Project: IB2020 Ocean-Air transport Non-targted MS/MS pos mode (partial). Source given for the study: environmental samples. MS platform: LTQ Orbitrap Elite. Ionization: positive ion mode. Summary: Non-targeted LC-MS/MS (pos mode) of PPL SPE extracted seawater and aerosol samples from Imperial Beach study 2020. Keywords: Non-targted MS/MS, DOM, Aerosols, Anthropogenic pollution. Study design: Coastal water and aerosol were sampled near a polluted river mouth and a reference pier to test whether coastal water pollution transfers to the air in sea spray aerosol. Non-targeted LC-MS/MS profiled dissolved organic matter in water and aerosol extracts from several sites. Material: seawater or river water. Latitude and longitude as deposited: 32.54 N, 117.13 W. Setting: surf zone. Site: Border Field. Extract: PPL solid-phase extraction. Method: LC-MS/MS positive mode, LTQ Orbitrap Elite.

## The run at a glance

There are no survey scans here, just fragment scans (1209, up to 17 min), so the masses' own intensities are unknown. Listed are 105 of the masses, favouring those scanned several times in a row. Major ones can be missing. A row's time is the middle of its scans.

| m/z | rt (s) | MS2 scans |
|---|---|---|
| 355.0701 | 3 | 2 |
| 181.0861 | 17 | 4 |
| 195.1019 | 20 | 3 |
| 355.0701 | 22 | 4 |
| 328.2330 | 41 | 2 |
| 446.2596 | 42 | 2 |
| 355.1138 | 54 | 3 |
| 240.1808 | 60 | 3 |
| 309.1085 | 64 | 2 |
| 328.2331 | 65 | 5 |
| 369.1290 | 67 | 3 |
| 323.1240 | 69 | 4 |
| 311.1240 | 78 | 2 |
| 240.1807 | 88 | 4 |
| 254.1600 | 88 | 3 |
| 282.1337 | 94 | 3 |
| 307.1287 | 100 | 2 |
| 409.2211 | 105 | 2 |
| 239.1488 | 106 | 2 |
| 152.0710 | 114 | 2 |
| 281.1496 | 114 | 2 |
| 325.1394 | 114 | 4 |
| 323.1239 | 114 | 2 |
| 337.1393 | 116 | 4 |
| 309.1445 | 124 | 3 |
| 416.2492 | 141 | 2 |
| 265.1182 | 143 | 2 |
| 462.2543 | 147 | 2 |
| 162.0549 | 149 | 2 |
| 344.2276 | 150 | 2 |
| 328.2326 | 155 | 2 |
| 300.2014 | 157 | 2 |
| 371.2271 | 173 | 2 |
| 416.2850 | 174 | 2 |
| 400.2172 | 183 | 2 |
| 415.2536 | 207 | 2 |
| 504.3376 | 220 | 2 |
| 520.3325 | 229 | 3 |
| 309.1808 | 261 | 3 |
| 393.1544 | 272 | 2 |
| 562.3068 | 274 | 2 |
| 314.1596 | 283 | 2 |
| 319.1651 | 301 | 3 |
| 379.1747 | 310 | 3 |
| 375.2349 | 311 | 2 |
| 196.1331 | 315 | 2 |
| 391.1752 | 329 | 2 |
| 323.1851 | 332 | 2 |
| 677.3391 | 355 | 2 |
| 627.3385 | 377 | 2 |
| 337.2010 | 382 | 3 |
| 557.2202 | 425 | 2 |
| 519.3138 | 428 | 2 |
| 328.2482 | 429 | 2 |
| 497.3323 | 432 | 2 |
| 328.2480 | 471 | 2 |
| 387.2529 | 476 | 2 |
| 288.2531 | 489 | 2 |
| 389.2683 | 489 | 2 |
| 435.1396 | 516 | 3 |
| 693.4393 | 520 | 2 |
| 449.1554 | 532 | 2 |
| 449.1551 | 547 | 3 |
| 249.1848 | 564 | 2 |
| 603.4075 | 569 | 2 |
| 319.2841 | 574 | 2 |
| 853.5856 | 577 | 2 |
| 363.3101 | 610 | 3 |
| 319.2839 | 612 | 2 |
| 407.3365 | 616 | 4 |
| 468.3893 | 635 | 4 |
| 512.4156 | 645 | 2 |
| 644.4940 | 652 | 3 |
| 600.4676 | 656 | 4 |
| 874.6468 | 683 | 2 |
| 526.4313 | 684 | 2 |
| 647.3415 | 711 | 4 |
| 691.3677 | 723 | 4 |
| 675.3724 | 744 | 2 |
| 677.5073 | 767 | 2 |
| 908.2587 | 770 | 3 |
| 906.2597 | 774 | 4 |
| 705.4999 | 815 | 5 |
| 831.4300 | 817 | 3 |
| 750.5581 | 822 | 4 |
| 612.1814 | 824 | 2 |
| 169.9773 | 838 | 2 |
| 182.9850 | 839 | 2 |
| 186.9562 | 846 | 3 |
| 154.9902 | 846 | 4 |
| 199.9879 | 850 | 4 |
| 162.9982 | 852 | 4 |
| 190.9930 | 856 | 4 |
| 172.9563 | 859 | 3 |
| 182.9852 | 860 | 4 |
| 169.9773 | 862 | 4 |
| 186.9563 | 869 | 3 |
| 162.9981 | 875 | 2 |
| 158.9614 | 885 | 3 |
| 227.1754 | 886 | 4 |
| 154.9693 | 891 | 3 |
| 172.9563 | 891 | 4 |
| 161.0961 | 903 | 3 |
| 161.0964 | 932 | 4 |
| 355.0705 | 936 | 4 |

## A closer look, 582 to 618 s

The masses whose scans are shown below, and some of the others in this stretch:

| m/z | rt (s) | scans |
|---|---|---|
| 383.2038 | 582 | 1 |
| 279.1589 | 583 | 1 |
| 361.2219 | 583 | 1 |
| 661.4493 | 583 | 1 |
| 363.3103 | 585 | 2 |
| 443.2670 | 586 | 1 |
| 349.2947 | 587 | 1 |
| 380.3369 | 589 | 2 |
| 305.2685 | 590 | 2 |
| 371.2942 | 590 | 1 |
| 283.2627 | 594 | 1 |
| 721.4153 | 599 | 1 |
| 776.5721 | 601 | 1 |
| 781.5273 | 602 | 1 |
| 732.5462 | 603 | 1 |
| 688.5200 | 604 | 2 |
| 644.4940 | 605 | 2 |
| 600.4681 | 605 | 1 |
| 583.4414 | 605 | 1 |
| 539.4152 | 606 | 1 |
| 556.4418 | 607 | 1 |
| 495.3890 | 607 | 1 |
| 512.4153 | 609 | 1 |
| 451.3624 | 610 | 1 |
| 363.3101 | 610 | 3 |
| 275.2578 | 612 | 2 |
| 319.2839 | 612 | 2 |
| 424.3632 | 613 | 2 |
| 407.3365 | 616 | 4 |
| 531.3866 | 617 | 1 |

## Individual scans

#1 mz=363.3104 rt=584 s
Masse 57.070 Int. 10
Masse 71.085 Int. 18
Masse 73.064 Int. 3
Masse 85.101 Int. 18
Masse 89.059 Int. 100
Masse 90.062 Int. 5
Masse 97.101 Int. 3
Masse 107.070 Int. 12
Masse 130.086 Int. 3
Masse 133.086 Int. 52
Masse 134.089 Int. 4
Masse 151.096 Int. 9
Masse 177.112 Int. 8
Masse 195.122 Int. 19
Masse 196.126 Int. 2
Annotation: [M+H]+ of C20H42O5; a weak lead is 3,6,9,12-Tetraoxatetracosan-1-ol, CCCCCCCCCCCCOCCOCCOCCOCCO or something close to it. Estimated probability 0.56.
Peaks:
57.070 = C4H9+
71.085 = C5H11+
85.101 = C6H13+
107.070 = C4H11O3+
151.096 = C6H15O4+
195.122 = C8H19O5+

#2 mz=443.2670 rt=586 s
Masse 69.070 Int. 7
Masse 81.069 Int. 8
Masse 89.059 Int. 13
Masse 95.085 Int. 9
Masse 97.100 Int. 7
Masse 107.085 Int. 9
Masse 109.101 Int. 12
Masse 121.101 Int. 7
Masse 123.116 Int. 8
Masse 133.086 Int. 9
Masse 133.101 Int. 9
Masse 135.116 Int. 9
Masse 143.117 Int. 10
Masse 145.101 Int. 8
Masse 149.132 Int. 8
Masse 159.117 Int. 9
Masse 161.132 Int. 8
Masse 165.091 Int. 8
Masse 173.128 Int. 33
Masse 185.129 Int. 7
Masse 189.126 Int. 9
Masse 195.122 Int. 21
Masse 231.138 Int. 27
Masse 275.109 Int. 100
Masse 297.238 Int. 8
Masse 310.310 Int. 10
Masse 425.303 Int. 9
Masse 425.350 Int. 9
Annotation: Small ions: 173.128 C8H17N2O2+, 165.091 C10H13O2+, 161.132 C12H17+, 159.117 C12H15+, 149.132 C11H17+, 145.101 C11H13+, 143.117 C7H15N2O+, 135.116 C10H15+, 133.101 C10H13+, 133.086 C6H13O3+, 123.116 C9H15+, 121.101 C9H13+, 109.101 C8H13+, 107.085 C8H11+, 97.100 C7H13+, 95.085 C7H11+, 89.059 C4H9O2+, 81.069 C6H9+, 69.070 C5H9+. No formula scored well. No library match.

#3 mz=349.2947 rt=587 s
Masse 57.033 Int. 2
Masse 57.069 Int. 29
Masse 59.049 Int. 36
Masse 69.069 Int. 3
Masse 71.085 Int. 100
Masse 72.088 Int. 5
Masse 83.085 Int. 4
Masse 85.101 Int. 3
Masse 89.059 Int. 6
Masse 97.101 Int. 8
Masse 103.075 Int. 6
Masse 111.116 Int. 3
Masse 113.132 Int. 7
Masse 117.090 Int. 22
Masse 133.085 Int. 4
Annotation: Likely formula C19H40O5 ([M+H]+, ion C19H41O5+). Estimated probability 0.99.
Peaks:
57.069 = C4H9+
59.049 = C3H7O+
71.085 = C5H11+
83.085 = C6H11+
97.101 = C7H13+
103.075 = C5H11O2+
113.132 = C8H17+
117.090 = C6H13O2+

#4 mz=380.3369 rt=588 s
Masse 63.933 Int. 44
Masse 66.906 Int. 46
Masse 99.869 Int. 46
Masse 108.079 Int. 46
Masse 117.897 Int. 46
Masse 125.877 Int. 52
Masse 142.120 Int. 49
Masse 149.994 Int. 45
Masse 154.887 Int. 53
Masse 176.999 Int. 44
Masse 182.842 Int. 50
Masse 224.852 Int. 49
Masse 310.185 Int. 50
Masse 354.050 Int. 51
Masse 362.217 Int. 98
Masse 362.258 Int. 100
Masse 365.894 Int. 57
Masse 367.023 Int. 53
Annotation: Ion formula probably C20H46NO5+. This scan alone may not settle the call.

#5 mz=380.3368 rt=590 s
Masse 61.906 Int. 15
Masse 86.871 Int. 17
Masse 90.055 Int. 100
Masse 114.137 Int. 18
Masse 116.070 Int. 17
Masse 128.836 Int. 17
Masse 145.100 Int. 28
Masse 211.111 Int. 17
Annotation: Ion formula probably C20H46NO5+. This scan alone may not settle the call. Estimated probability 0.73.
Peaks:
145.100 = C11H13+

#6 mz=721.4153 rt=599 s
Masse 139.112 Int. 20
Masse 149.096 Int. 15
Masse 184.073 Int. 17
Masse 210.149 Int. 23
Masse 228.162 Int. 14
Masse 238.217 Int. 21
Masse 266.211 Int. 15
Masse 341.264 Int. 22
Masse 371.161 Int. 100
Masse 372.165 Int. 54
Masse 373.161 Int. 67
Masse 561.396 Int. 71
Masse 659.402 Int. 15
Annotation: Small ions: 149.096 C10H13O+, 139.112 C9H15O+. No formula scored well. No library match.

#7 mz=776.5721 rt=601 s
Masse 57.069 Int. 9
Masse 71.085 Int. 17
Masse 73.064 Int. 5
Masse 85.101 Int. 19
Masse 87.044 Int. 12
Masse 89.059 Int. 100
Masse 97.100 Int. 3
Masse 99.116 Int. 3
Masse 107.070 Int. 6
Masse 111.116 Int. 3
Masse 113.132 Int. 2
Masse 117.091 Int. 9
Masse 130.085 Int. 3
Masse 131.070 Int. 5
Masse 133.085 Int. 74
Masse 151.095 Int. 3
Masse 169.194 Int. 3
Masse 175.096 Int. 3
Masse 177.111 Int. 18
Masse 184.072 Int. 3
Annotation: Ion formula probably C38H82NO14+. Estimated probability 0.50.
Peaks:
57.069 = C4H9+
71.085 = C5H11+
73.064 = C4H9O+
85.101 = C6H13+
87.044 = C4H7O2+
89.059 = C4H9O2+
107.070 = C4H11O3+
117.091 = C6H13O2+
131.070 = C6H11O3+
133.085 = C6H13O3+
177.111 = C8H17O4+
Ranked candidates for C38H78O14 [M+NH4]+:
CCCCCCCCCCCCOCCOCCOCCOCCOCCOCCOCCOCCOCCOCCOCCOCCOCCO 0.42
not listed 0.58

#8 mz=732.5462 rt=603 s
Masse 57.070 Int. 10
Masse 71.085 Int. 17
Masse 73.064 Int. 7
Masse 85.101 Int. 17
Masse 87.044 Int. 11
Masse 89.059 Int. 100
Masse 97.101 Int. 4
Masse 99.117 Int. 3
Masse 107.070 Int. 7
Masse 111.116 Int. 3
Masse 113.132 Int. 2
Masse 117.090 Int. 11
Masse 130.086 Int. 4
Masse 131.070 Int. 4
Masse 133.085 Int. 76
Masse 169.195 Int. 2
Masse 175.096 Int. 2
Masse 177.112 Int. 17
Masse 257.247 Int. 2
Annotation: [M+NH4]+ of C36H74O13; a weak lead is CCCCCCCCCCCCOCCOCCOCCOCCOCCOCCOCCOCCOCCOCCOCCOCCO or something close to it. Estimated probability 0.53.
Peaks:
57.070 = C4H9+
71.085 = C5H11+
73.064 = C4H9O+
85.101 = C6H13+
87.044 = C4H7O2+
89.059 = C4H9O2+
107.070 = C4H11O3+
117.090 = C6H13O2+
131.070 = C6H11O3+
133.085 = C6H13O3+
177.112 = C8H17O4+
Ranked candidates for C36H74O13 [M+NH4]+:
CCCCCCCCCCCCOCCOCCOCCOCCOCCOCCOCCOCCOCCOCCOCCOCCO 0.41
not listed 0.59

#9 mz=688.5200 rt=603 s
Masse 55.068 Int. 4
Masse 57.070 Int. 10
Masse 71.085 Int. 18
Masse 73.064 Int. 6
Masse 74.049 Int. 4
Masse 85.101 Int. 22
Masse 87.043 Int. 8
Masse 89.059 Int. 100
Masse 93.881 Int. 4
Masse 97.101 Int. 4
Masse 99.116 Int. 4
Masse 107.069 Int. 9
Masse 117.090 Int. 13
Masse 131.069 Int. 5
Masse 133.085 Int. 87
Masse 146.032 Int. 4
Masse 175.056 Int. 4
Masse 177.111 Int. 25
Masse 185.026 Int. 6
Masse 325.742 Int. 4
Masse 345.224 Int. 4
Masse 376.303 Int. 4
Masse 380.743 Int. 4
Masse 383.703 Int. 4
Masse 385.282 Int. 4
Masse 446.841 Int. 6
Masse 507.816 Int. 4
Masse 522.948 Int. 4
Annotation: [M+NH4]+ of C34H70O12; a weak lead is CCCCCCCCCCCCOCCOCCOCCOCCOCCOCCOCCOCCOCCOCCOCCO or something close to it. Estimated probability 0.55.
Peaks:
57.070 = C4H9+
71.085 = C5H11+
73.064 = C4H9O+
85.101 = C6H13+
87.043 = C4H7O2+
89.059 = C4H9O2+
99.116 = C7H15+
107.069 = C4H11O3+
117.090 = C6H13O2+
131.069 = C6H11O3+
133.085 = C6H13O3+
177.111 = C8H17O4+

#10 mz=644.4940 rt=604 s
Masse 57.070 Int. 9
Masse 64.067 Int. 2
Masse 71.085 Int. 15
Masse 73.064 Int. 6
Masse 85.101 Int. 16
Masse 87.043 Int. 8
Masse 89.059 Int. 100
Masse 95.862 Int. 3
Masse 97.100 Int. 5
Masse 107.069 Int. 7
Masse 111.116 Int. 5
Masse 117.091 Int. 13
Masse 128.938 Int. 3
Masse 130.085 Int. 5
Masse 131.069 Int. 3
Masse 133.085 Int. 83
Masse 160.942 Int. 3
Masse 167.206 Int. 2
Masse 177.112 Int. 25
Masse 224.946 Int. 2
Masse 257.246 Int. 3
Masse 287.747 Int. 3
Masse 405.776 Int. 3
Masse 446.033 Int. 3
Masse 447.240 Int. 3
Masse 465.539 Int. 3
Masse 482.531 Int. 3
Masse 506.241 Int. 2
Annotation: [M+NH4]+ of C32H66O11; a weak lead is CCCCCCCCCCCCOCCOCCOCCOCCOCCOCCOCCOCCOCCOCCO or something close to it. Estimated probability 0.52.
Peaks:
57.070 = C4H9+
71.085 = C5H11+
73.064 = C4H9O+
85.101 = C6H13+
87.043 = C4H7O2+
89.059 = C4H9O2+
97.100 = C7H13+
107.069 = C4H11O3+
111.116 = C8H15+
117.091 = C6H13O2+
133.085 = C6H13O3+
177.112 = C8H17O4+

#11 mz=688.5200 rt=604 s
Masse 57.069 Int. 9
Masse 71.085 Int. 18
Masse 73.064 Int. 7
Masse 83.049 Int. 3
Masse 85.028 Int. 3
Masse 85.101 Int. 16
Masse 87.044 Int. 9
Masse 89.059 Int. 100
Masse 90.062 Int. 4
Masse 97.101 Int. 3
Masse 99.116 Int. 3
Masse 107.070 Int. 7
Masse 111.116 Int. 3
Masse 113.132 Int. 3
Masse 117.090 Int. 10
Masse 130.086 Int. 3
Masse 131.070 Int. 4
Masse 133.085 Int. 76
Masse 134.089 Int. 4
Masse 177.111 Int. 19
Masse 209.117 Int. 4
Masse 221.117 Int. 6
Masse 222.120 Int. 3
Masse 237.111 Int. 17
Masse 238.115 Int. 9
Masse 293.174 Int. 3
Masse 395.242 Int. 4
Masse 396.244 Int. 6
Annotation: [M+NH4]+ of C34H70O12; a weak lead is CCCCCCCCCCCCOCCOCCOCCOCCOCCOCCOCCOCCOCCOCCOCCO or something close to it. Estimated probability 0.55.
Peaks:
57.069 = C4H9+
71.085 = C5H11+
73.064 = C4H9O+
85.101 = C6H13+
87.044 = C4H7O2+
89.059 = C4H9O2+
107.070 = C4H11O3+
117.090 = C6H13O2+
133.085 = C6H13O3+
177.111 = C8H17O4+
209.117 = C12H17O3+
221.117 = C13H17O3+
237.111 = C13H17O4+

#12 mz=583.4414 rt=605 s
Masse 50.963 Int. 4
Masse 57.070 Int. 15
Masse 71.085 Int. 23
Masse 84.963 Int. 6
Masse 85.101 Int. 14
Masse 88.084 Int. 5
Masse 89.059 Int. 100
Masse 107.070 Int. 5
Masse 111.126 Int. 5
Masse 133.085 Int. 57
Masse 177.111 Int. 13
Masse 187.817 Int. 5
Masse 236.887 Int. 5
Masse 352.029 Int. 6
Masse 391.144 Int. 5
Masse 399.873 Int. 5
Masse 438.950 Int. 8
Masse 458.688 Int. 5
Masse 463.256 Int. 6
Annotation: [M+H]+ of C30H62O10; probably Polidocanol, CCCCCCCCCCCCOCCOCCOCCOCCOCCOCCOCCOCCOCCO or a near isomer. Estimated probability 0.83. Class: Organooxygen compounds.
Peaks:
57.070 = C4H9+
71.085 = C5H11+
85.101 = C6H13+
89.059 = C4H9O2+
107.070 = C4H11O3+
133.085 = C6H13O3+
177.111 = C8H17O4+

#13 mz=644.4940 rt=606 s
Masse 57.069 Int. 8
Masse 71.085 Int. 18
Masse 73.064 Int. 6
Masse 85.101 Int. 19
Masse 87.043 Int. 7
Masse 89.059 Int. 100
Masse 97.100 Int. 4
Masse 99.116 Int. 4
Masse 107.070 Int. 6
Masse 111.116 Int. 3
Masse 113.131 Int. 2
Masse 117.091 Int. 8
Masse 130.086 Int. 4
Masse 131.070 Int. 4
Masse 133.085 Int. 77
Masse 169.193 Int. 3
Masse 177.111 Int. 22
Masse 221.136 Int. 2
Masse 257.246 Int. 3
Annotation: [M+NH4]+ of C32H66O11; a weak lead is CCCCCCCCCCCCOCCOCCOCCOCCOCCOCCOCCOCCOCCOCCO or something close to it. Estimated probability 0.53. Class: Organooxygen compounds.
Peaks:
57.069 = C4H9+
71.085 = C5H11+
73.064 = C4H9O+
85.101 = C6H13+
87.043 = C4H7O2+
89.059 = C4H9O2+
97.100 = C7H13+
99.116 = C7H15+
107.070 = C4H11O3+
117.091 = C6H13O2+
133.085 = C6H13O3+
177.111 = C8H17O4+

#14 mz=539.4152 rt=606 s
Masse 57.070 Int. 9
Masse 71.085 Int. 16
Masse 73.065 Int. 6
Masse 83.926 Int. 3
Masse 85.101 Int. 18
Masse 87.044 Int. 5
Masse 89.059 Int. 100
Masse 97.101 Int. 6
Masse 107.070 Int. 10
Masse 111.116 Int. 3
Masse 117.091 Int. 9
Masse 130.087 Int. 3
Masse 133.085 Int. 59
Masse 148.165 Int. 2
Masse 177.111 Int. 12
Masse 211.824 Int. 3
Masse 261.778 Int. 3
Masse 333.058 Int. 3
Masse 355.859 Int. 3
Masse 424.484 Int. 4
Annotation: [M+H]+ of C28H58O9; probably Octaethylene glycol monododecyl ether, CCCCCCCCCCCCOCCOCCOCCOCCOCCOCCOCCOCCO or a near isomer. Estimated probability 0.71. Class: Organooxygen compounds.
Peaks:
57.070 = C4H9+
71.085 = C5H11+
73.065 = C4H9O+
85.101 = C6H13+
87.044 = C4H7O2+
89.059 = C4H9O2+
97.101 = C7H13+
107.070 = C4H11O3+
117.091 = C6H13O2+
133.085 = C6H13O3+
177.111 = C8H17O4+

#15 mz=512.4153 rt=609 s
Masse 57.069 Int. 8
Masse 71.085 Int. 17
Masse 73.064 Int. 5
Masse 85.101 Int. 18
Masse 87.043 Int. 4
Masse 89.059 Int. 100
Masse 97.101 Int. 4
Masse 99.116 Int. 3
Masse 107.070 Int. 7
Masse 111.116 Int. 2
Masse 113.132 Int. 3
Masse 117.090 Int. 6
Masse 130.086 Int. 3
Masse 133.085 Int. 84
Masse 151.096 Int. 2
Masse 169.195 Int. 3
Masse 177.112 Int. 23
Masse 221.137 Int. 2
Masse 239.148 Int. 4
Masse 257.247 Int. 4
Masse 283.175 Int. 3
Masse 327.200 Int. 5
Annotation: [M+NH4]+ of C26H54O8; a weak lead is Dodecylheptaglycol, CCCCCCCCCCCCOCCOCCOCCOCCOCCOCCOCCO or something close to it. Estimated probability 0.69.
Peaks:
57.069 = C4H9+
71.085 = C5H11+
73.064 = C4H9O+
85.101 = C6H13+
89.059 = C4H9O2+
97.101 = C7H13+
107.070 = C4H11O3+
117.090 = C6H13O2+
133.085 = C6H13O3+
177.112 = C8H17O4+
327.200 = C14H31O8+

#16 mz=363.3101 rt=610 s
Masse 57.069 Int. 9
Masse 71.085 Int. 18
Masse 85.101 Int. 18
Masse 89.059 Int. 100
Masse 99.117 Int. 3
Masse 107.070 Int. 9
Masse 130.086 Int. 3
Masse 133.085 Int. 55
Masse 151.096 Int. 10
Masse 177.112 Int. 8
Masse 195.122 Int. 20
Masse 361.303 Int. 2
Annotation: [M+H]+ of C20H42O5; a weak lead is 3,6,9,12-Tetraoxatetracosan-1-ol, CCCCCCCCCCCCOCCOCCOCCOCCO or something close to it. Estimated probability 0.56.
Peaks:
57.069 = C4H9+
71.085 = C5H11+
85.101 = C6H13+
107.070 = C4H11O3+
151.096 = C6H15O4+
195.122 = C8H19O5+

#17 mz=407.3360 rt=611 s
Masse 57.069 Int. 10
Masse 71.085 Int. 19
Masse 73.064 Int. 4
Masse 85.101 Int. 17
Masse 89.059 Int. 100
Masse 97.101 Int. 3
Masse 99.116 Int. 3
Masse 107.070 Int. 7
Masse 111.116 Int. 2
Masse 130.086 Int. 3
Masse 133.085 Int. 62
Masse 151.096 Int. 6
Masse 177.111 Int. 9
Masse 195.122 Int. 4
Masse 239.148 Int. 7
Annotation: [M+H]+ of Laureth-5 (C22H46O6); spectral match. CCCCCCCCCCCCOCCOCCOCCOCCOCCO Branching and double-bond position are not determined by this spectrum.
Peaks:
57.069 = C4H9+
71.085 = C5H11+
73.064 = C4H9O+
85.101 = C6H13+
97.101 = C7H13+
99.116 = C7H15+
111.116 = C8H15+
151.096 = C6H15O4+
195.122 = C8H19O5+
239.148 = C10H23O6+

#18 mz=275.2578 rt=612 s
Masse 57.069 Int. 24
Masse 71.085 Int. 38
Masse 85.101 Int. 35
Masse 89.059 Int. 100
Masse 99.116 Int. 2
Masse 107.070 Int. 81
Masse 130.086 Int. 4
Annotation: [M+H]+ of C16H34O3; probably 2-(2-dodecoxyethoxy)ethanol, CCCCCCCCCCCCOCCOCCO or a near isomer. Estimated probability 0.77.
Peaks:
57.069 = C4H9+
71.085 = C5H11+
85.101 = C6H13+
107.070 = C4H11O3+

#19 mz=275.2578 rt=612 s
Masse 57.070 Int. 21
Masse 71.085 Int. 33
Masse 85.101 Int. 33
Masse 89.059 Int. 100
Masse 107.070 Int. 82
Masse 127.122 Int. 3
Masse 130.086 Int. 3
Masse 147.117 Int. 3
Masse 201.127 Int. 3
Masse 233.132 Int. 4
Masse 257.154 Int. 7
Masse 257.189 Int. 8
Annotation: [M+H]+ of C16H34O3; probably 2-(2-dodecoxyethoxy)ethanol, CCCCCCCCCCCCOCCOCCO or a near isomer. Estimated probability 0.70.
Peaks:
57.070 = C4H9+
71.085 = C5H11+
85.101 = C6H13+
107.070 = C4H11O3+

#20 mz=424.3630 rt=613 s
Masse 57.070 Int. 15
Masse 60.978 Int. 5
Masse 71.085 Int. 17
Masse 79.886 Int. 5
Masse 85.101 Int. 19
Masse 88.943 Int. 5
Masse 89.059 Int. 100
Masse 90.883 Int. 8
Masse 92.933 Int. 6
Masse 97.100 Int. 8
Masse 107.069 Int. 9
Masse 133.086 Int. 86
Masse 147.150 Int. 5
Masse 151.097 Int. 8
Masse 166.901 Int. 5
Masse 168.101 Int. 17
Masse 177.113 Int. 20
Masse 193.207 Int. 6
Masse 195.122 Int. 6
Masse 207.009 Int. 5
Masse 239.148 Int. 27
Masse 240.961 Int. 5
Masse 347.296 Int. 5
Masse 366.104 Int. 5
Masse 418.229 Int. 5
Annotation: Comes out with scan 17, and the two masses fit one molecule, C22H46O6, as [M+H]+ there and [M+NH4]+ here. [M+NH4]+ of C22H46O6; probably Laureth-5, CCCCCCCCCCCCOCCOCCOCCOCCOCCO or a near isomer. Estimated probability 0.74. Class: Organooxygen compounds.
Peaks:
57.070 = C4H9+
71.085 = C5H11+
85.101 = C6H13+
97.100 = C7H13+
107.069 = C4H11O3+
151.097 = C6H15O4+
168.101 = C9H14NO2+
195.122 = C8H19O5+
239.148 = C10H23O6+
Ranked candidates for C22H46O6 [M+NH4]+:
Laureth-5, CCCCCCCCCCCCOCCOCCOCCOCCOCCO 0.23
CCCCCCCCCCC(C)OCCOCCOCCOCCOCCO 0.17
CCCCCCCCCC(CC)OCCOCCOCCOCCOCCO 0.09
CCCCCCCC(CCCC)OCCOCCOCCOCCOCCO 0.04
not listed 0.47

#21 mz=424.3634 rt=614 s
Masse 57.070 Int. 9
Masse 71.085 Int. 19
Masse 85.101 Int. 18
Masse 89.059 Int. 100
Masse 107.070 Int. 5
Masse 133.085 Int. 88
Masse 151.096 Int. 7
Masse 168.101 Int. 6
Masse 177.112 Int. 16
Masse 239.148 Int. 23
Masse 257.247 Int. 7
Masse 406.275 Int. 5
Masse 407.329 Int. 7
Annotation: Appears at about the same time as scan 17, and together they fit one molecule, C22H46O6, as [M+H]+ there and [M+NH4]+ here. [M+NH4]+ of C22H46O6; probably Laureth-5, CCCCCCCCCCCCOCCOCCOCCOCCOCCO or a near isomer. Estimated probability 0.80.
Peaks:
57.070 = C4H9+
71.085 = C5H11+
85.101 = C6H13+
107.070 = C4H11O3+
151.096 = C6H15O4+
168.101 = C9H14NO2+
239.148 = C10H23O6+

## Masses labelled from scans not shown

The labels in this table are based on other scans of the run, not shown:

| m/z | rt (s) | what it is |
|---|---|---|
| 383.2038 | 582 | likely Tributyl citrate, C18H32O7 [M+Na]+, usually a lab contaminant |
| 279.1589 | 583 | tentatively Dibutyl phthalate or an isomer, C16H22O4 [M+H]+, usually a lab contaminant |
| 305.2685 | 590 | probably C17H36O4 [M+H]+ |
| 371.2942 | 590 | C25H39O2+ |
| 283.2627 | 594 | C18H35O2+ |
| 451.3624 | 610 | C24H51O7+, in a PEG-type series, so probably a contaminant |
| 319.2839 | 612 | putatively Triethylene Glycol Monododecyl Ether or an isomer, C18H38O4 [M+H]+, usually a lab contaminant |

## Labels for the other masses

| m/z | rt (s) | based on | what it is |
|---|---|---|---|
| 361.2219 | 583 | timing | probably [M+H]+ of the molecule that gives 383.2038 (likely Tributyl citrate), usually a lab contaminant |
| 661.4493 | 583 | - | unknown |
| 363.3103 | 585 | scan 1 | tentatively 3,6,9,12-Tetraoxatetracosan-1-ol or an isomer, C20H42O5 [M+H]+, usually a lab contaminant |
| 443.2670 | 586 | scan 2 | unknown |
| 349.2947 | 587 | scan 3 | probably C19H40O5 [M+H]+ |
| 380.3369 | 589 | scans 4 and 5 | tentatively C20H46NO5+, in a PEG-type series, so probably a contaminant |
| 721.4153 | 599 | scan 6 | unknown |
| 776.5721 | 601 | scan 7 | tentatively C38H82NO14+, in a PEG-type series, so probably a contaminant |
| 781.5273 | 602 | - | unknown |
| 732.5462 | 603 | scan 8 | tentatively CCCCCCCCCCCCOCCOCCOCCOCCOCCOCCOCCOCCOCCOCCOCCOCCO or an isomer, C36H74O13 [M+NH4]+, usually a lab contaminant |
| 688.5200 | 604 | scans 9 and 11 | tentatively CCCCCCCCCCCCOCCOCCOCCOCCOCCOCCOCCOCCOCCOCCOCCO or an isomer, C34H70O12 [M+NH4]+, usually a lab contaminant |
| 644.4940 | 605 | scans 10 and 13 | tentatively CCCCCCCCCCCCOCCOCCOCCOCCOCCOCCOCCOCCOCCOCCO or an isomer, C32H66O11 [M+NH4]+, usually a lab contaminant |
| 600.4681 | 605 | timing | probably [M+NH4]+ of the molecule that gives 583.4414 (likely Polidocanol or an isomer), usually a lab contaminant |
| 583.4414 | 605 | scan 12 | likely Polidocanol or an isomer, C30H62O10 [M+H]+, usually a lab contaminant |
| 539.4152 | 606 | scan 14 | likely Octaethylene glycol monododecyl ether or an isomer, C28H58O9 [M+H]+, usually a lab contaminant |
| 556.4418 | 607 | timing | probably [M+NH4]+ of the molecule that gives 539.4152 (likely Octaethylene glycol monododecyl ether or an isomer), usually a lab contaminant |
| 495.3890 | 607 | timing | probably [M+H]+ of the molecule that gives 512.4153 (tentatively Dodecylheptaglycol or an isomer), usually a lab contaminant |
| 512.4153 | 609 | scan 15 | tentatively Dodecylheptaglycol or an isomer, C26H54O8 [M+NH4]+, usually a lab contaminant |
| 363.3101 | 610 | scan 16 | tentatively 3,6,9,12-Tetraoxatetracosan-1-ol or an isomer, C20H42O5 [M+H]+, usually a lab contaminant |
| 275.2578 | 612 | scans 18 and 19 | likely 2-(2-dodecoxyethoxy)ethanol or an isomer, C16H34O3 [M+H]+, usually a lab contaminant |
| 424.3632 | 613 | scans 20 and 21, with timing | probably [M+NH4]+ of the molecule that gives 407.3365 (putatively Laureth-5 or an isomer), usually a lab contaminant |
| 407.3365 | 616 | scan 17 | putatively Laureth-5 or an isomer, C22H46O6 [M+H]+, usually a lab contaminant |
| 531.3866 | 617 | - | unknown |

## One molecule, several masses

- At 582 s, 2 masses probably come from one molecule, likely Tributyl citrate (C18H32O7), usually a lab contaminant: 383.2038 [M+Na]+ and 361.2219 [M+H]+.
- At 605 s, 2 masses probably come from one molecule, likely Polidocanol or an isomer (C30H62O10), usually a lab contaminant: 583.4414 [M+H]+ and 600.4681 [M+NH4]+.
- At 606 s, 2 masses probably come from one molecule, likely Octaethylene glycol monododecyl ether or an isomer (C28H58O9), usually a lab contaminant: 539.4152 [M+H]+ and 556.4418 [M+NH4]+.
- At 609 s, 2 masses probably come from one molecule, tentatively Dodecylheptaglycol or an isomer (C26H54O8), usually a lab contaminant: 512.4153 [M+NH4]+ and 495.3890 [M+H]+.
- At 616 s, 2 masses probably come from one molecule, putatively Laureth-5 or an isomer (C22H46O6), usually a lab contaminant: 407.3365 [M+H]+ and 424.3632 [M+NH4]+.